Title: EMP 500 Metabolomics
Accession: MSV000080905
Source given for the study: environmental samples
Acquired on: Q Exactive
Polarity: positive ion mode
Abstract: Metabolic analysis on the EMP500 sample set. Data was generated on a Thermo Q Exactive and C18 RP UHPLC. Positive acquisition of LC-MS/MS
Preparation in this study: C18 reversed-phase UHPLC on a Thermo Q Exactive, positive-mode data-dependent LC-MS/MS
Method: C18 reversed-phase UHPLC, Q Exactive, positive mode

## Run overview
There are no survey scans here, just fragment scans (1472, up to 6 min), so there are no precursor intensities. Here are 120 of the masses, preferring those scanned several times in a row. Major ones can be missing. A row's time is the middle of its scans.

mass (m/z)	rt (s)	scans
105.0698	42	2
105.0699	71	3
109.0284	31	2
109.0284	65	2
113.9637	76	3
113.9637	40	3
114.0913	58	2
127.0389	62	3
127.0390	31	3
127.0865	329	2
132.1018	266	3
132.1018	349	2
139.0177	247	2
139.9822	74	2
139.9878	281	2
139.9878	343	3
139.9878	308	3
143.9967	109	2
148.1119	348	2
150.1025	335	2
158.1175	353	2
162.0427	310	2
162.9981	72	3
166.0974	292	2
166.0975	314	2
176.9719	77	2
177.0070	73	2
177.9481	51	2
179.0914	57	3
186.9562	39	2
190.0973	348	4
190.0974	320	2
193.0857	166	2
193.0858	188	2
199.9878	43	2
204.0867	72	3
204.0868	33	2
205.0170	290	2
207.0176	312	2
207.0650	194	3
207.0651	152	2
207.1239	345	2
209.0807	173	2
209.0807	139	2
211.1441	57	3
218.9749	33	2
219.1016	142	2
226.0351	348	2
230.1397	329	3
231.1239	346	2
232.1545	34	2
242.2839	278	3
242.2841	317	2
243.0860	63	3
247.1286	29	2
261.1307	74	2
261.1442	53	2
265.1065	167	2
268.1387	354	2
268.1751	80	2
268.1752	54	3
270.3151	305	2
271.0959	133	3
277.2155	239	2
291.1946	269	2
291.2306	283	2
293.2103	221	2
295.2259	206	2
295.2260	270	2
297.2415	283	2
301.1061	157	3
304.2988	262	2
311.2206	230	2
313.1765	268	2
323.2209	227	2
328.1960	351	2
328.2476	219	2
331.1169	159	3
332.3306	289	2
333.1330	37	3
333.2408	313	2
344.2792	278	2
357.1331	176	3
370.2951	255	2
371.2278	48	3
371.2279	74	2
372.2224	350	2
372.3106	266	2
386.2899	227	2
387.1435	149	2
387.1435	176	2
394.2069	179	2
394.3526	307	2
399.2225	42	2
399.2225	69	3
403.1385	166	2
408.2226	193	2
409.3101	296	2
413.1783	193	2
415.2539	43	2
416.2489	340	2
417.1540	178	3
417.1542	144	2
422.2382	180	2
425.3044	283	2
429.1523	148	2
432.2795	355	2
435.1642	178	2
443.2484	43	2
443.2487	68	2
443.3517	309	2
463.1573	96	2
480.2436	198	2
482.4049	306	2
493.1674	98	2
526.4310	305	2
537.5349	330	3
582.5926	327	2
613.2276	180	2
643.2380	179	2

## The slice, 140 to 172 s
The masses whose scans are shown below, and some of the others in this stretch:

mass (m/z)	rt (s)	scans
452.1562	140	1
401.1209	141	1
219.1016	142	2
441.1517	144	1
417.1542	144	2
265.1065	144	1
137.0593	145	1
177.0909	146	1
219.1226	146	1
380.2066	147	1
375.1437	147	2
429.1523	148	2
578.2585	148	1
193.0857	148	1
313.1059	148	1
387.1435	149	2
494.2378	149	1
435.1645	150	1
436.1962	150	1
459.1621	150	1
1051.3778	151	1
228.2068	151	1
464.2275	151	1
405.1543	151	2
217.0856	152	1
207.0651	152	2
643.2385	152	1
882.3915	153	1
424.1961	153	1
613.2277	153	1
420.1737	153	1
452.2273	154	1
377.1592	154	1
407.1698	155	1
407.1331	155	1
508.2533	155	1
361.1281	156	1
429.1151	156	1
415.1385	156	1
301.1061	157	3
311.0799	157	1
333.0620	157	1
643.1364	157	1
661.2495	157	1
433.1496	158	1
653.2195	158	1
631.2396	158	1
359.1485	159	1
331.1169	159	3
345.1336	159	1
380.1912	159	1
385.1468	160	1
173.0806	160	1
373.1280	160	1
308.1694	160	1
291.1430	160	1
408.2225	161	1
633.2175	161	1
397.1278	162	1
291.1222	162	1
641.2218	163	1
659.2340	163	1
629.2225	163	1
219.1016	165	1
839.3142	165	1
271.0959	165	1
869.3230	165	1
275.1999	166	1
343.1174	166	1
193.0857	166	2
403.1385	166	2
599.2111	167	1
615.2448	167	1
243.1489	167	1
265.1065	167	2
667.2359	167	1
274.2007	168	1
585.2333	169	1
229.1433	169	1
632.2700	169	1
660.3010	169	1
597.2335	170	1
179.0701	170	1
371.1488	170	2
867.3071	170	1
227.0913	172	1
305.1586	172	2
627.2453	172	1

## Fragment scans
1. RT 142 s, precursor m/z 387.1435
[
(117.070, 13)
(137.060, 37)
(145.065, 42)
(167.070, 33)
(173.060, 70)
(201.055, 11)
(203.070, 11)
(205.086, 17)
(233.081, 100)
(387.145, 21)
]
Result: Ion formula C21H23O7+; adduct and structure open. (p = 1.00).
Annotated peaks:
387.145: C21H23O7+ (precursor)
233.081: C13H13O4+
205.086: C12H13O3+
203.070: C12H11O3+
201.055: C12H9O3+
173.060: C11H9O2+
167.070: C9H11O3+
145.065: C10H9O+
137.060: C8H9O2+
117.070: C9H9+

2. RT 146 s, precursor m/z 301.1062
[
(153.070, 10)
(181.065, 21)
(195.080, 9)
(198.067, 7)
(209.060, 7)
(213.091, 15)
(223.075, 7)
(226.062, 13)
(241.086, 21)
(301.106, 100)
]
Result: Likely formula C17H16O5 ([M+H]+, ion C17H17O5+). (p = 0.95).
Annotated peaks:
301.106: C17H17O5+ (precursor)
241.086: C15H13O3+
226.062: C14H10O3+•
223.075: C15H11O2+
213.091: C14H13O2+
209.060: C14H9O2+
198.067: C13H10O2+•
195.080: C14H11O+
181.065: C13H9O+
153.070: C12H9+

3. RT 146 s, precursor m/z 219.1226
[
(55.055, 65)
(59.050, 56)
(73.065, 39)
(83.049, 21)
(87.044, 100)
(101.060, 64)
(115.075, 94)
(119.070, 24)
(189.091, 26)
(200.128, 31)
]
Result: Likely formula C10H18O5 ([M+H]+, ion C10H19O5+). (p = 0.96).
Ranked candidates for C10H18O5 [M+H]+:
3-(3-hydroxypentanoyloxy)pentanoic acid, CCC(O)CC(=O)OC(CC)CC(=O)O (0.08)
methyl 3-(3-hydroxybutanoyloxy)pentanoate, CCC(CC(=O)OC)OC(=O)CC(C)O (0.07)
3-(3-hydroxyhexanoyloxy)butanoic acid, CCCC(O)CC(=O)OC(C)CC(=O)O (0.06)
something else (0.79)
Annotated peaks:
119.070: C5H11O3+
115.075: C6H11O2+
101.060: C5H9O2+
87.044: C4H7O2+
83.049: C5H7O+
73.065: C4H9O+
59.050: C3H7O+
55.055: C4H7+

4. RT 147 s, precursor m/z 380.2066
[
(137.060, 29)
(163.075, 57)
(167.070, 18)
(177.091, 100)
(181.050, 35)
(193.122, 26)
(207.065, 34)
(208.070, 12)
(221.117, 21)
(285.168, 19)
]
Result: Ion formula probably C20H30NO6+. (p = 0.89).
Annotated peaks:
221.117: C13H17O3+
207.065: C11H11O4+
193.122: C12H17O2+
181.050: C9H9O4+
177.091: C11H13O2+
167.070: C9H11O3+
163.075: C10H11O2+
137.060: C8H9O2+

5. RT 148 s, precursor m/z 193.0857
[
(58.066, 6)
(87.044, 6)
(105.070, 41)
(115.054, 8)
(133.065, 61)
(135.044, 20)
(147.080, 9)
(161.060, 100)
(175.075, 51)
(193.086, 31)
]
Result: Ion formula C11H13O3+; adduct and structure open. (p = 1.00).
Annotated peaks:
193.086: C11H13O3+ (precursor)
175.075: C11H11O2+
161.060: C10H9O2+
147.080: C10H11O+
135.044: C8H7O2+
133.065: C9H9O+
115.054: C9H7+
105.070: C8H9+
87.044: C4H7O2+

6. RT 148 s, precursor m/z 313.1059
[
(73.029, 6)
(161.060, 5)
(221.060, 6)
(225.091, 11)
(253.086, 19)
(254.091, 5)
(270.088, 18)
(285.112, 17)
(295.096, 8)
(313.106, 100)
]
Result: Likely formula C18H16O5 ([M+H]+, ion C18H17O5+). (p = 0.93).
Ranked candidates for C18H16O5 [M+H]+:
COc1cc(-c2oc3c(OC)cc(C=O)cc3c2C)ccc1O (in silico) (0.17)
4-[5-(4-hydroxy-3-methoxyphenyl)furan-2-yl]-2-methoxyphenol, COc1cc(-c2ccc(-c3ccc(O)c(OC)c3)o2)ccc1O (0.05)
5-[5-(3-hydroxy-4-methoxyphenyl)furan-2-yl]-2-methoxyphenol, COc1ccc(-c2ccc(-c3ccc(OC)c(O)c3)o2)cc1O (0.04)
something else (0.74)
Annotated peaks:
313.106: C18H17O5+ (precursor)
295.096: C18H15O4+
285.112: C17H17O4+
270.088: C16H14O4+•
253.086: C16H13O3+
225.091: C15H13O2+
221.060: C15H9O2+
161.060: C10H9O2+
73.029: C3H5O2+

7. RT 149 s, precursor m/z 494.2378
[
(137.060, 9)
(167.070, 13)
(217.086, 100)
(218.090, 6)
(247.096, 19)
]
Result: Ion formula probably C25H36NO9+. (p = 0.57).
Annotated peaks:
247.096: C14H15O4+
217.086: C13H13O3+
167.070: C9H11O3+
137.060: C8H9O2+

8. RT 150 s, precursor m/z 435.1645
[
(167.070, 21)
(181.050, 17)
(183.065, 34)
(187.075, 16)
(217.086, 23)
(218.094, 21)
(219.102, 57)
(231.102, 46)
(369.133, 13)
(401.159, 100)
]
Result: Ion formula probably C22H27O9+. (p = 0.59).
Annotated peaks:
369.133: C21H21O6+
231.102: C14H15O3+
219.102: C13H15O3+
218.094: C13H14O3+•
217.086: C13H13O3+
187.075: C12H11O2+
183.065: C9H11O4+
181.050: C9H9O4+
167.070: C9H11O3+

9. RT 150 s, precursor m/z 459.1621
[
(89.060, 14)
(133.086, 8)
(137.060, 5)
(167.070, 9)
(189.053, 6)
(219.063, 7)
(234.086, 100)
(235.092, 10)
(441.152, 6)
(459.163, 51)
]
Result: Likely formula C22H28O9 ([M+Na]+, ion C22H28NaO9+). (p = 0.90).
Ranked candidates for C22H28O9 [M+Na]+:
COc1cc(C(=O)C(CO)Oc2c(OC)cc(CCCO)cc2OC)cc(OC)c1O (in silico) (0.17)
something else (0.83)
Annotated peaks:
459.163: C22H28NaO9+ (precursor)
441.152: C22H26NaO8+
234.086: C11H15NaO4+•
219.063: C10H12NaO4+
189.053: C9H10NaO3+
167.070: C9H11O3+
137.060: C8H9O2+
133.086: C6H13O3+
89.060: C4H9O2+

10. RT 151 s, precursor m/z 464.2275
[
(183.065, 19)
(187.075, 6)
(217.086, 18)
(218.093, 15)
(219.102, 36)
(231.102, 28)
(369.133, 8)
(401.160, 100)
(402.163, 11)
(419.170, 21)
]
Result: Ranked ion formulas (unconfirmed): C24H34NO8+ 0.49. Precursor loses C2H7N to 419.170.

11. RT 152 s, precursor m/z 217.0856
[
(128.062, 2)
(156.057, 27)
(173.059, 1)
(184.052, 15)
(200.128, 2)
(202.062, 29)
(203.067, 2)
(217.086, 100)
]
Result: Ion formula C13H13O3+; adduct and structure open. (p = 1.00).
Ranked candidates for C13H12O3 [M+H]+:
COc1ccc2ccccc(=O)c2c1OC (in silico) (0.14)
something else (0.86)
Annotated peaks:
217.086: C13H13O3+ (precursor)
202.062: C12H10O3+•
184.052: C12H8O2+•
173.059: C11H9O2+
156.057: C11H8O+•

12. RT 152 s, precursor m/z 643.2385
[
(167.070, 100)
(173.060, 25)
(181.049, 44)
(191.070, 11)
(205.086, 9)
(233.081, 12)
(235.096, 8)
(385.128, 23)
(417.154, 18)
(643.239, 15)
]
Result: Ion formula C33H39O13+; adduct and structure open. (p = 1.00). Class: Furanoid lignans.
Annotated peaks:
643.239: C33H39O13+ (precursor)
417.154: C22H25O8+
385.128: C21H21O7+
235.096: C13H15O4+
233.081: C13H13O4+
205.086: C12H13O3+
191.070: C11H11O3+
181.049: C9H9O4+
173.060: C11H9O2+
167.070: C9H11O3+

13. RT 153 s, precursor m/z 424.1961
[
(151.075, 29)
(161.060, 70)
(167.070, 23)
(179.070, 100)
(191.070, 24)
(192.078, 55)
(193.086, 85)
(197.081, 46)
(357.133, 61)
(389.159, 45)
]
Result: Likely formula C21H26O8 ([M+NH4]+, ion C21H30NO8+). (p = 0.98).
Ranked candidates for C21H26O8 [M+NH4]+:
COc1cc(C2Oc3cc(CCCO)cc(OC)c3OC2CO)cc(OC)c1O (in silico) (0.19)
COc1cc(C(O)C(CO)Oc2c(OC)cc(C=CCO)cc2OC)ccc1O (0.03)
something else (0.78)
Annotated peaks:
389.159: C21H25O7+
357.133: C20H21O6+
197.081: C10H13O4+
193.086: C11H13O3+
192.078: C11H12O3+•
191.070: C11H11O3+
179.070: C10H11O3+
167.070: C9H11O3+
161.060: C10H9O2+
151.075: C9H11O2+

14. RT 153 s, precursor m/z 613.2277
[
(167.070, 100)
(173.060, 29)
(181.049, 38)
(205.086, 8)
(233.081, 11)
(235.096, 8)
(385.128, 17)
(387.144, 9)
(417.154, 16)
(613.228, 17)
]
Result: Ion formula probably C32H37O12+. (p = 0.82).
Annotated peaks:
613.228: C32H37O12+ (precursor)
417.154: C22H25O8+
387.144: C21H23O7+
385.128: C21H21O7+
235.096: C13H15O4+
233.081: C13H13O4+
205.086: C12H13O3+
181.049: C9H9O4+
173.060: C11H9O2+
167.070: C9H11O3+

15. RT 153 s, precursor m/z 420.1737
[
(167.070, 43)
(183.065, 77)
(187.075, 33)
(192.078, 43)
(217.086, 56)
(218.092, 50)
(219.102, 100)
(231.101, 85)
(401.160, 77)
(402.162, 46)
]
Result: Ranked ion formulas (unconfirmed): C20H26N3O7+ 0.09. Precursor loses H2O to 402.162.

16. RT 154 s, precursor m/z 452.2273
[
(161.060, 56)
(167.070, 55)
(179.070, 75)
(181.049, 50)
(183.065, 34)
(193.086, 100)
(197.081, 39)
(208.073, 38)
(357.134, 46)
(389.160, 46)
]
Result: Ion formula probably C23H34NO8+. (p = 0.61).
Ranked candidates for C23H30O8 [M+NH4]+:
Myristicanol A, COc1cc(C(O)C(C)Oc2c(OC)cc(C=CCO)cc2OC)cc(OC)c1OC (0.14)
something else (0.86)
Annotated peaks:
389.160: C21H25O7+
357.134: C20H21O6+
208.073: C11H12O4+•
197.081: C10H13O4+
193.086: C11H13O3+
183.065: C9H11O4+
181.049: C9H9O4+
179.070: C10H11O3+
167.070: C9H11O3+
161.060: C10H9O2+

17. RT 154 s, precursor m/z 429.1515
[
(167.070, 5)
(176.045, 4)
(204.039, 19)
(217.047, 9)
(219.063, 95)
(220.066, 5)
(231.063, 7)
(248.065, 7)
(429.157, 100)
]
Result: Ranked ion formulas (unconfirmed): C21H26NaO8+ 0.34.

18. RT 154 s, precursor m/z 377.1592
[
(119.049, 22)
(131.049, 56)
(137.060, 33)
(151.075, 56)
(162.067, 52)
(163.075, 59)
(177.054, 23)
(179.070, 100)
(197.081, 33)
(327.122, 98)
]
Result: Ion formula C20H25O7+; adduct and structure open. (p = 1.00).
Annotated peaks:
327.122: C19H19O5+
197.081: C10H13O4+
179.070: C10H11O3+
177.054: C10H9O3+
163.075: C10H11O2+
162.067: C10H10O2+•
151.075: C9H11O2+
137.060: C8H9O2+
131.049: C9H7O+
119.049: C8H7O+

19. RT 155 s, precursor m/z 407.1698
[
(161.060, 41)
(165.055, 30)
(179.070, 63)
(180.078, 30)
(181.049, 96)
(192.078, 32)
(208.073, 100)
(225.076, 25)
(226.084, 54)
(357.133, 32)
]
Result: Appears at about the same time as scan 13, and together they fit one molecule, C21H26O8, as [M+NH4]+ there and [M+H]+ here. So this ion is probably C21H27O8+.
Ranked candidates for C21H26O8 [M+H]+:
COc1cc(C(O)C(CO)Oc2c(OC)cc(C=CCO)cc2OC)ccc1O (0.06)
COc1cc(C2Oc3cc(CCCO)cc(OC)c3OC2CO)cc(OC)c1O (in silico) (0.05)
something else (0.89)
Annotated peaks:
357.133: C20H21O6+
226.084: C11H14O5+•
225.076: C11H13O5+
208.073: C11H12O4+•
192.078: C11H12O3+•
181.049: C9H9O4+
180.078: C10H12O3+•
179.070: C10H11O3+
165.055: C9H9O3+
161.060: C10H9O2+

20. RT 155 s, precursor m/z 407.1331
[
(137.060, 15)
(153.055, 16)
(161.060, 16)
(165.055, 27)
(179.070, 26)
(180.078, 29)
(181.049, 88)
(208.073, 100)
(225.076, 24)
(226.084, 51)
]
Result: Likely formula C20H22O9 ([M+H]+, ion C20H23O9+). (p = 0.95).
Ranked candidates for C20H22O9 [M+H]+:
COc1cc(C(=O)C(CO)Oc2c(OC)cc(C=O)cc2OC)cc(OC)c1O (in silico) (0.13)
something else (0.87)
Annotated peaks:
226.084: C11H14O5+•
225.076: C11H13O5+
208.073: C11H12O4+•
181.049: C9H9O4+
180.078: C10H12O3+•
179.070: C10H11O3+
165.055: C9H9O3+
161.060: C10H9O2+
153.055: C8H9O3+
137.060: C8H9O2+

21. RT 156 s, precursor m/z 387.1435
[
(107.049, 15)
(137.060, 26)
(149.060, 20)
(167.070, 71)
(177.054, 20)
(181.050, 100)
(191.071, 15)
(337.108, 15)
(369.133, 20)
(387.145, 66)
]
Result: Ion formula probably C21H23O7+. Another ion of the same compound would help confirm this. (p = 0.89).
Annotated peaks:
387.145: C21H23O7+ (precursor)
369.133: C21H21O6+
337.108: C20H17O5+
191.071: C11H11O3+
181.050: C9H9O4+
177.054: C10H9O3+
167.070: C9H11O3+
149.060: C9H9O2+
137.060: C8H9O2+
107.049: C7H7O+

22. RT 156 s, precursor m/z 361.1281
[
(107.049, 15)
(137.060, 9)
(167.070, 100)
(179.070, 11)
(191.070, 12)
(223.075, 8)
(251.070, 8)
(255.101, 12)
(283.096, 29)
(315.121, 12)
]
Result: Ion formula C19H21O7+; adduct and structure open. (p = 1.00).
Annotated peaks:
315.121: C18H19O5+
283.096: C17H15O4+
255.101: C16H15O3+
251.070: C16H11O3+
223.075: C15H11O2+
191.070: C11H11O3+
179.070: C10H11O3+
167.070: C9H11O3+
137.060: C8H9O2+
107.049: C7H7O+

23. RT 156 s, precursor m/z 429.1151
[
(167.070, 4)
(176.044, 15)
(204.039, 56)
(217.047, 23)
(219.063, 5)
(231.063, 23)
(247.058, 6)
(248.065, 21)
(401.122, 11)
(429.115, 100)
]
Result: Elutes with scan 20, and the two masses fit one molecule, C20H22O9, as [M+H]+ there and [M+Na]+ here. The ion is then C20H22NaO9+.
Ranked candidates for C20H22O9 [M+Na]+:
COc1cc(C(=O)C(CO)Oc2c(OC)cc(C=O)cc2OC)cc(OC)c1O (in silico) (0.15)
something else (0.85)
Annotated peaks:
429.115: C20H22NaO9+ (precursor)
401.122: C19H22NaO8+
248.065: C11H13NaO5+•
247.058: C11H12NaO5+
231.063: C11H12NaO4+
219.063: C10H12NaO4+
217.047: C10H10NaO4+
204.039: C9H9NaO4+•
176.044: C8H9NaO3+•
167.070: C9H11O3+

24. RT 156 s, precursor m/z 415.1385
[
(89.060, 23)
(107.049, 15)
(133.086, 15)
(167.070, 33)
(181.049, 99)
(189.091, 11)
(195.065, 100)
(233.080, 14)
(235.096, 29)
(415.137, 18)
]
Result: Ion formula C22H23O8+; adduct and structure open. (p = 0.97).
Annotated peaks:
415.137: C22H23O8+ (precursor)
235.096: C13H15O4+
233.080: C13H13O4+
195.065: C10H11O4+
189.091: C12H13O2+
181.049: C9H9O4+
167.070: C9H11O3+
133.086: C6H13O3+
107.049: C7H7O+
89.060: C4H9O2+

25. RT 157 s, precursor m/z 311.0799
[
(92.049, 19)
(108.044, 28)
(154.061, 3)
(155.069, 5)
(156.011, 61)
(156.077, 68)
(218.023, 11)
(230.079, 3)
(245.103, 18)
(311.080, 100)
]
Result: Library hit: Sulfadimethoxine; C12H14N4O4S; [M+H]+; COc1cc(NS(=O)(=O)c2ccc(N)cc2)nc(OC)n1. Alternative with the same formula: Sulfadoxine (COc1ncnc(NS(=O)(=O)c2ccc(N)cc2)c1OC).
Annotated peaks:
311.080: C12H15N4O4S+ (precursor)
245.103: C12H13N4O2+
218.023: C6H8N3O4S+
156.077: C6H10N3O2+
156.011: C6H6NO2S+
154.061: C6H8N3O2+
108.044: C6H6NO+
92.049: C6H6N+

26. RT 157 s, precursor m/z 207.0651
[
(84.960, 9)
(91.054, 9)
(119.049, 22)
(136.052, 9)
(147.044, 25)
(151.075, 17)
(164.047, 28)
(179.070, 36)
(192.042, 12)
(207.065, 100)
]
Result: Level 3: related to the [M+H-H2O]+ ion of 3,4-Dimethoxycinnamic acid, COc1ccc(C=CC(=O)O)cc1OC, with +O (+15.9949 Da). That gives C11H11O4+. The formula is firmer than the structure.
Annotated peaks:
207.065: C11H11O4+ (precursor)
192.042: C10H8O4+•
179.070: C10H11O3+
164.047: C9H8O3+•
151.075: C9H11O2+
147.044: C9H7O2+
136.052: C8H8O2+•
119.049: C8H7O+
91.054: C7H7+

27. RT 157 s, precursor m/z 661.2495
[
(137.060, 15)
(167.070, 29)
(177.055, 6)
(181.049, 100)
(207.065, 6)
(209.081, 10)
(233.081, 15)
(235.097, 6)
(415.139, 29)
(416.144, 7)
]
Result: Likely formula C33H40O14 ([M+H]+, ion C33H41O14+). (p = 0.98). Class: Furanoid lignans.
Annotated peaks:
415.139: C22H23O8+
235.097: C13H15O4+
233.081: C13H13O4+
209.081: C11H13O4+
207.065: C11H11O4+
181.049: C9H9O4+
177.055: C10H9O3+
167.070: C9H11O3+
137.060: C8H9O2+

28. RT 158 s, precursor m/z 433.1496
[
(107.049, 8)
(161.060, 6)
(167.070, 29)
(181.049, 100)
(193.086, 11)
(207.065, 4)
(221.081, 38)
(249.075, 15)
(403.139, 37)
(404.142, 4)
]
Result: Likely formula C22H24O9 ([M+H]+, ion C22H25O9+). (p = 0.85).
Ranked candidates for C22H24O9 [M+H]+:
C=C(C(=O)c1cc(OC)c(O)c(OC)c1)C(CO)C(=O)c1cc(OC)c(O)c(OC)c1 (0.18)
COc1cc(C2OC(=O)C3C(c4cc(OC)c(O)c(OC)c4)OCC23)cc(OC)c1O (in silico) (0.09)
something else (0.73)
Annotated peaks:
403.139: C21H23O8+
249.075: C13H13O5+
221.081: C12H13O4+
207.065: C11H11O4+
193.086: C11H13O3+
181.049: C9H9O4+
167.070: C9H11O3+
161.060: C10H9O2+
107.049: C7H7O+

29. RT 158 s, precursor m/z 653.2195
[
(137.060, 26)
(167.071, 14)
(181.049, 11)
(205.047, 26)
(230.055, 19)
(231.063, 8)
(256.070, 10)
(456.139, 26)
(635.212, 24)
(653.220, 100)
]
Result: Ion formula probably C32H38NaO13+. (p = 0.83). Class: Furanoid lignans.
Annotated peaks:
653.220: C32H38NaO13+ (precursor)
635.212: C32H36NaO12+
256.070: C13H13NaO4+•
231.063: C11H12NaO4+
230.055: C11H11NaO4+•
205.047: C9H10NaO4+
181.049: C9H9O4+
167.071: C9H11O3+
137.060: C8H9O2+

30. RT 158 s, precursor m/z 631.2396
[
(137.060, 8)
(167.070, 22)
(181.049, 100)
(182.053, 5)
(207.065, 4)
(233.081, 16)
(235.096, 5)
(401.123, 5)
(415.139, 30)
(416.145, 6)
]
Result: Tentatively COc1cc(C(O)C(CO)Oc2c(OC)cc(C3OCC(C(=O)c4cc(OC)c(O)c(OC)c4)C3CO)cc2OC)ccc1O or a related isomer (C32H38O13, [M+H]+). (p = 0.50).
Ranked candidates for C32H38O13 [M+H]+:
COc1cc(C(O)C(CO)Oc2c(OC)cc(C3OCC(C(=O)c4cc(OC)c(O)c(OC)c4)C3CO)cc2OC)ccc1O (0.25)
something else (0.75)
Annotated peaks:
415.139: C22H23O8+
401.123: C21H21O8+
235.096: C13H15O4+
233.081: C13H13O4+
207.065: C11H11O4+
181.049: C9H9O4+
167.070: C9H11O3+
137.060: C8H9O2+

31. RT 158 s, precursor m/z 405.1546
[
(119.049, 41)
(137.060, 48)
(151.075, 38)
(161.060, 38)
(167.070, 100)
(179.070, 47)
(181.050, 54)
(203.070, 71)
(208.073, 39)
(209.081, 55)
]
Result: Likely formula C21H24O8 ([M+H]+, ion C21H25O8+). (p = 0.84).
Ranked candidates for C21H24O8 [M+H]+:
Nitidanin, COc1cc(C2Oc3cc(C=CCO)cc(OC)c3OC2CO)cc(OC)c1O (0.30)
COc1cc(C=CCO)ccc1OC(CO)C(=O)c1cc(OC)c(O)c(OC)c1 (in silico) (0.12)
C=CC(O)c1cc(OC)c2c(c1)OC(c1cc(OC)c(O)c(OC)c1)C(CO)O2 (0.04)
something else (0.54)
Annotated peaks:
209.081: C11H13O4+
208.073: C11H12O4+•
203.070: C12H11O3+
181.050: C9H9O4+
179.070: C10H11O3+
167.070: C9H11O3+
161.060: C10H9O2+
151.075: C9H11O2+
137.060: C8H9O2+
119.049: C8H7O+

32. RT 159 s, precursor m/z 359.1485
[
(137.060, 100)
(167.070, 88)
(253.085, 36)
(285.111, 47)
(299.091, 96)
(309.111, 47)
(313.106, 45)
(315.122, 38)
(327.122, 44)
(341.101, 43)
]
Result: Likely formula C20H22O6 ([M+H]+, ion C20H23O6+). (p = 0.84).
Annotated peaks:
327.122: C19H19O5+
315.122: C18H19O5+
313.106: C18H17O5+
309.111: C19H17O4+
299.091: C17H15O5+
285.111: C17H17O4+
253.085: C16H13O3+
167.070: C9H11O3+
137.060: C8H9O2+

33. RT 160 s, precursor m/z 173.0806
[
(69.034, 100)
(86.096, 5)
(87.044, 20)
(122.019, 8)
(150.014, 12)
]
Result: Ion formula C8H13O4+; adduct and structure open. (p = 0.98).
Annotated peaks:
87.044: C4H7O2+
69.034: C4H5O+

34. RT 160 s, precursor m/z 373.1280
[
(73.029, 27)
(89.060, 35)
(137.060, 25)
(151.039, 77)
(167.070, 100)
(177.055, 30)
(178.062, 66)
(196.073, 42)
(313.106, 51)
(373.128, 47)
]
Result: Ion formula C20H21O7+; adduct and structure open. (p = 0.97).
Annotated peaks:
373.128: C20H21O7+ (precursor)
313.106: C18H17O5+
196.073: C10H12O4+•
178.062: C10H10O3+•
177.055: C10H9O3+
167.070: C9H11O3+
151.039: C8H7O3+
137.060: C8H9O2+
89.060: C4H9O2+
73.029: C3H5O2+

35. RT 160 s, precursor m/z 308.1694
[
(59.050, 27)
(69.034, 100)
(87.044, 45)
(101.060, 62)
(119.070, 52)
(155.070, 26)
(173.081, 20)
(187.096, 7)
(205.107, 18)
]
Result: Likely formula C13H22O7 ([M+NH4]+, ion C13H26NO7+). (p = 1.00).
Ranked candidates for C13H22O7 [M+NH4]+:
COC(=O)CC(C)OC(=O)CC(C)OC(=O)CC(C)O (0.46)
something else (0.54)
Annotated peaks:
205.107: C9H17O5+
187.096: C9H15O4+
173.081: C8H13O4+
155.070: C8H11O3+
119.070: C5H11O3+
101.060: C5H9O2+
87.044: C4H7O2+
69.034: C4H5O+
59.050: C3H7O+

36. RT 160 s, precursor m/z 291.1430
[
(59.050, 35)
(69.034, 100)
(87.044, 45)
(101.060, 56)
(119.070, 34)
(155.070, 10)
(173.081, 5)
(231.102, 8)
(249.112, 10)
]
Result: Comes out with scan 35, and together they fit one molecule, C13H22O7, as [M+NH4]+ there and [M+H]+ here. Tentatively COC(=O)CC(C)OC(=O)CC(C)OC(=O)CC(C)O (C13H22O7, [M+H]+). (p = 0.54).
Ranked candidates for C13H22O7 [M+H]+:
COC(=O)CC(C)OC(=O)CC(C)OC(=O)CC(C)O (0.54)
3-[3-(4-hydroxybutanoyloxy)pentanoyloxy]butanoic acid, CCC(CC(=O)OC(C)CC(=O)O)OC(=O)CCCO (0.04)
something else (0.42)
Annotated peaks:
173.081: C8H13O4+
155.070: C8H11O3+
119.070: C5H11O3+
101.060: C5H9O2+
87.044: C4H7O2+
69.034: C4H5O+
59.050: C3H7O+

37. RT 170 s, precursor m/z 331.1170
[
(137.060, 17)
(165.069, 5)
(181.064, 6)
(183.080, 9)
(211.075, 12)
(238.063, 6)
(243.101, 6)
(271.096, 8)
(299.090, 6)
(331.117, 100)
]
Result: Likely formula C18H18O6 ([M+H]+, ion C18H19O6+). (p = 0.75).
Annotated peaks:
331.117: C18H19O6+ (precursor)
299.090: C17H15O5+
271.096: C16H15O4+
243.101: C15H15O3+
238.063: C15H10O3+•
211.075: C14H11O2+
183.080: C13H11O+
181.064: C13H9O+
165.069: C13H9+
137.060: C8H9O2+

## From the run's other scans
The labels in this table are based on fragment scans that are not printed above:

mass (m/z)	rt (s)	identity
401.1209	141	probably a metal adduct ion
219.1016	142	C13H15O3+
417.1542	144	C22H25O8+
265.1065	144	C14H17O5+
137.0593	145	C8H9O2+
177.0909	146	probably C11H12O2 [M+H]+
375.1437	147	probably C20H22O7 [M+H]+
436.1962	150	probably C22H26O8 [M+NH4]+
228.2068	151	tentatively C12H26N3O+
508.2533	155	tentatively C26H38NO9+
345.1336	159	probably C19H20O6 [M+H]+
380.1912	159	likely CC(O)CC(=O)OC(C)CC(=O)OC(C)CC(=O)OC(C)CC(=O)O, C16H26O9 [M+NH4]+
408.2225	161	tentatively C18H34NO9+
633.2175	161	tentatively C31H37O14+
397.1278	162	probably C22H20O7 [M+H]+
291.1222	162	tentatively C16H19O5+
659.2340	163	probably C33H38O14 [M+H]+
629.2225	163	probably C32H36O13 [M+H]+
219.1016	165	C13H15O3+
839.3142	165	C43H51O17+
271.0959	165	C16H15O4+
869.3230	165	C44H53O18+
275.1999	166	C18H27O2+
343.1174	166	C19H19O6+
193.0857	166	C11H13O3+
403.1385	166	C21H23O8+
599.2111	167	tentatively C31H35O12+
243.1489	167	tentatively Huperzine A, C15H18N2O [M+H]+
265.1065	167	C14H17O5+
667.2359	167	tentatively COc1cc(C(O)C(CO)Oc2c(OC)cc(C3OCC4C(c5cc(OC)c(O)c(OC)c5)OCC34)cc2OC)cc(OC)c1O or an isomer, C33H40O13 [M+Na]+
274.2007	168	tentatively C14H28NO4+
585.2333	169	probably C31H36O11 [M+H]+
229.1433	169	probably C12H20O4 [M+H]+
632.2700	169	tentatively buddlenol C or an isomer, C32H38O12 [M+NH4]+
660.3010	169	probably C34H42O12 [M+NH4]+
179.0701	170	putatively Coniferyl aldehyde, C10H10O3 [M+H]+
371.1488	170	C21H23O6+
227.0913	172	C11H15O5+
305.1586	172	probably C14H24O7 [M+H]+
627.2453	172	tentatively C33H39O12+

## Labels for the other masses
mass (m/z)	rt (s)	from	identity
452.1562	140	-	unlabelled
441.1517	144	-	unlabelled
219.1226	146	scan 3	probably C10H18O5 [M+H]+
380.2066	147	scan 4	tentatively C20H30NO6+
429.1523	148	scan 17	unlabelled
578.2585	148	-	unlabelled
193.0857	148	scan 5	C11H13O3+
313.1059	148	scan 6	probably C18H16O5 [M+H]+
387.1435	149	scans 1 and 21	C21H23O7+
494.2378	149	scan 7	tentatively C25H36NO9+
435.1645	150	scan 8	tentatively C22H27O9+
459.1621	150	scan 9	probably C22H28O9 [M+Na]+
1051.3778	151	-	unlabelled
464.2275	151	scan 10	unlabelled
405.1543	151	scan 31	probably C21H24O8 [M+H]+
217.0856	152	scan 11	C13H13O3+
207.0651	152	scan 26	C11H11O4+
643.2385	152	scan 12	C33H39O13+
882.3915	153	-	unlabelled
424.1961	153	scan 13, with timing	probably [M+NH4]+ of the molecule that gives 407.1698 (C21H26O8)
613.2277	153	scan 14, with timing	probably [M+H-H2O]+ of the molecule that gives 631.2396 (C32H38O13)
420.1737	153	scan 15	unlabelled
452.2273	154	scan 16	tentatively C23H34NO8+
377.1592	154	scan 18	C20H25O7+
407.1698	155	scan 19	probably C21H26O8 [M+H]+
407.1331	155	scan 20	probably C20H22O9 [M+H]+
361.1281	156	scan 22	C19H21O7+
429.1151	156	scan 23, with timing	probably [M+Na]+ of the molecule that gives 407.1331 (C20H22O9)
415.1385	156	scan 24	C22H23O8+
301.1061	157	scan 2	probably C17H16O5 [M+H]+
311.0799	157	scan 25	putatively Sulfadimethoxine or an isomer, C12H14N4O4S [M+H]+, often an added standard
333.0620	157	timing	probably [M+Na]+ of the molecule that gives 311.0799 (putatively Sulfadimethoxine or an isomer), often an added standard
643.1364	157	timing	probably [2M+Na]+ of the molecule that gives 311.0799 (putatively Sulfadimethoxine or an isomer), often an added standard
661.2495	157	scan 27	probably C33H40O14 [M+H]+
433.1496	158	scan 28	probably C22H24O9 [M+H]+
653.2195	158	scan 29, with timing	probably [M+Na]+ of the molecule that gives 631.2396 (C32H38O13)
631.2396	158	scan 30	tentatively COc1cc(C(O)C(CO)Oc2c(OC)cc(C3OCC(C(=O)c4cc(OC)c(O)c(OC)c4)C3CO)cc2OC)ccc1O or an isomer, C32H38O13 [M+H]+
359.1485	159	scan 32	probably C20H22O6 [M+H]+
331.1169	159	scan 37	probably C18H18O6 [M+H]+
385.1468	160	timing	probably [M+Na]+ of the molecule that gives 380.1912 (C16H26O9)
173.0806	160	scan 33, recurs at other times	C8H13O4+ (perhaps background, or a peak's tail)
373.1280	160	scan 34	C20H21O7+
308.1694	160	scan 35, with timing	probably [M+NH4]+ of the molecule that gives 291.1430 (tentatively COC(=O)CC(C)OC(=O)CC(C)OC(=O)CC(C)O)
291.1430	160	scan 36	tentatively COC(=O)CC(C)OC(=O)CC(C)OC(=O)CC(C)O, C13H22O7 [M+H]+
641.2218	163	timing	probably [M+H-H2O]+ of the molecule that gives 659.2340 (C33H38O14)
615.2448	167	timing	probably [M+H]+ of the molecule that gives 632.2700 (tentatively buddlenol C or an isomer)
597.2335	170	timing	probably [M+H-H2O]+ of the molecule that gives 632.2700 (tentatively buddlenol C or an isomer)
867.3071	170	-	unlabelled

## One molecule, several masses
- At 155 s, 2 masses probably come from one molecule, C21H26O8: 407.1698 [M+H]+ and 424.1961 [M+NH4]+.
- At 155 s, 2 masses probably come from one molecule, C20H22O9: 407.1331 [M+H]+ and 429.1151 [M+Na]+.
- At 157 s, 3 masses probably come from one molecule, putatively Sulfadimethoxine or an isomer (C12H14N4O4S), often an added standard: 311.0799 [M+H]+, 333.0620 [M+Na]+ and 643.1364 [2M+Na]+.
- At 158 s, 3 masses probably come from one molecule, tentatively COc1cc(C(O)C(CO)Oc2c(OC)cc(C3OCC(C(=O)c4cc(OC)c(O)c(OC)c4)C3CO)cc2OC)ccc1O or an isomer (C32H38O13): 631.2396 [M+H]+, 653.2195 [M+Na]+ and 613.2277 [M+H-H2O]+.
- At 159 s, 2 masses probably come from one molecule, likely CC(O)CC(=O)OC(C)CC(=O)OC(C)CC(=O)OC(C)CC(=O)O (C16H26O9): 380.1912 [M+NH4]+ and 385.1468 [M+Na]+.
- At 160 s, 2 masses probably come from one molecule, tentatively COC(=O)CC(C)OC(=O)CC(C)OC(=O)CC(C)O (C13H22O7): 291.1430 [M+H]+ and 308.1694 [M+NH4]+.
- At 163 s, 2 masses probably come from one molecule, C33H38O14: 659.2340 [M+H]+ and 641.2218 [M+H-H2O]+.
- At 169 s, 3 masses probably come from one molecule, tentatively buddlenol C or an isomer (C32H38O12): 632.2700 [M+NH4]+, 615.2448 [M+H]+ and 597.2335 [M+H-H2O]+.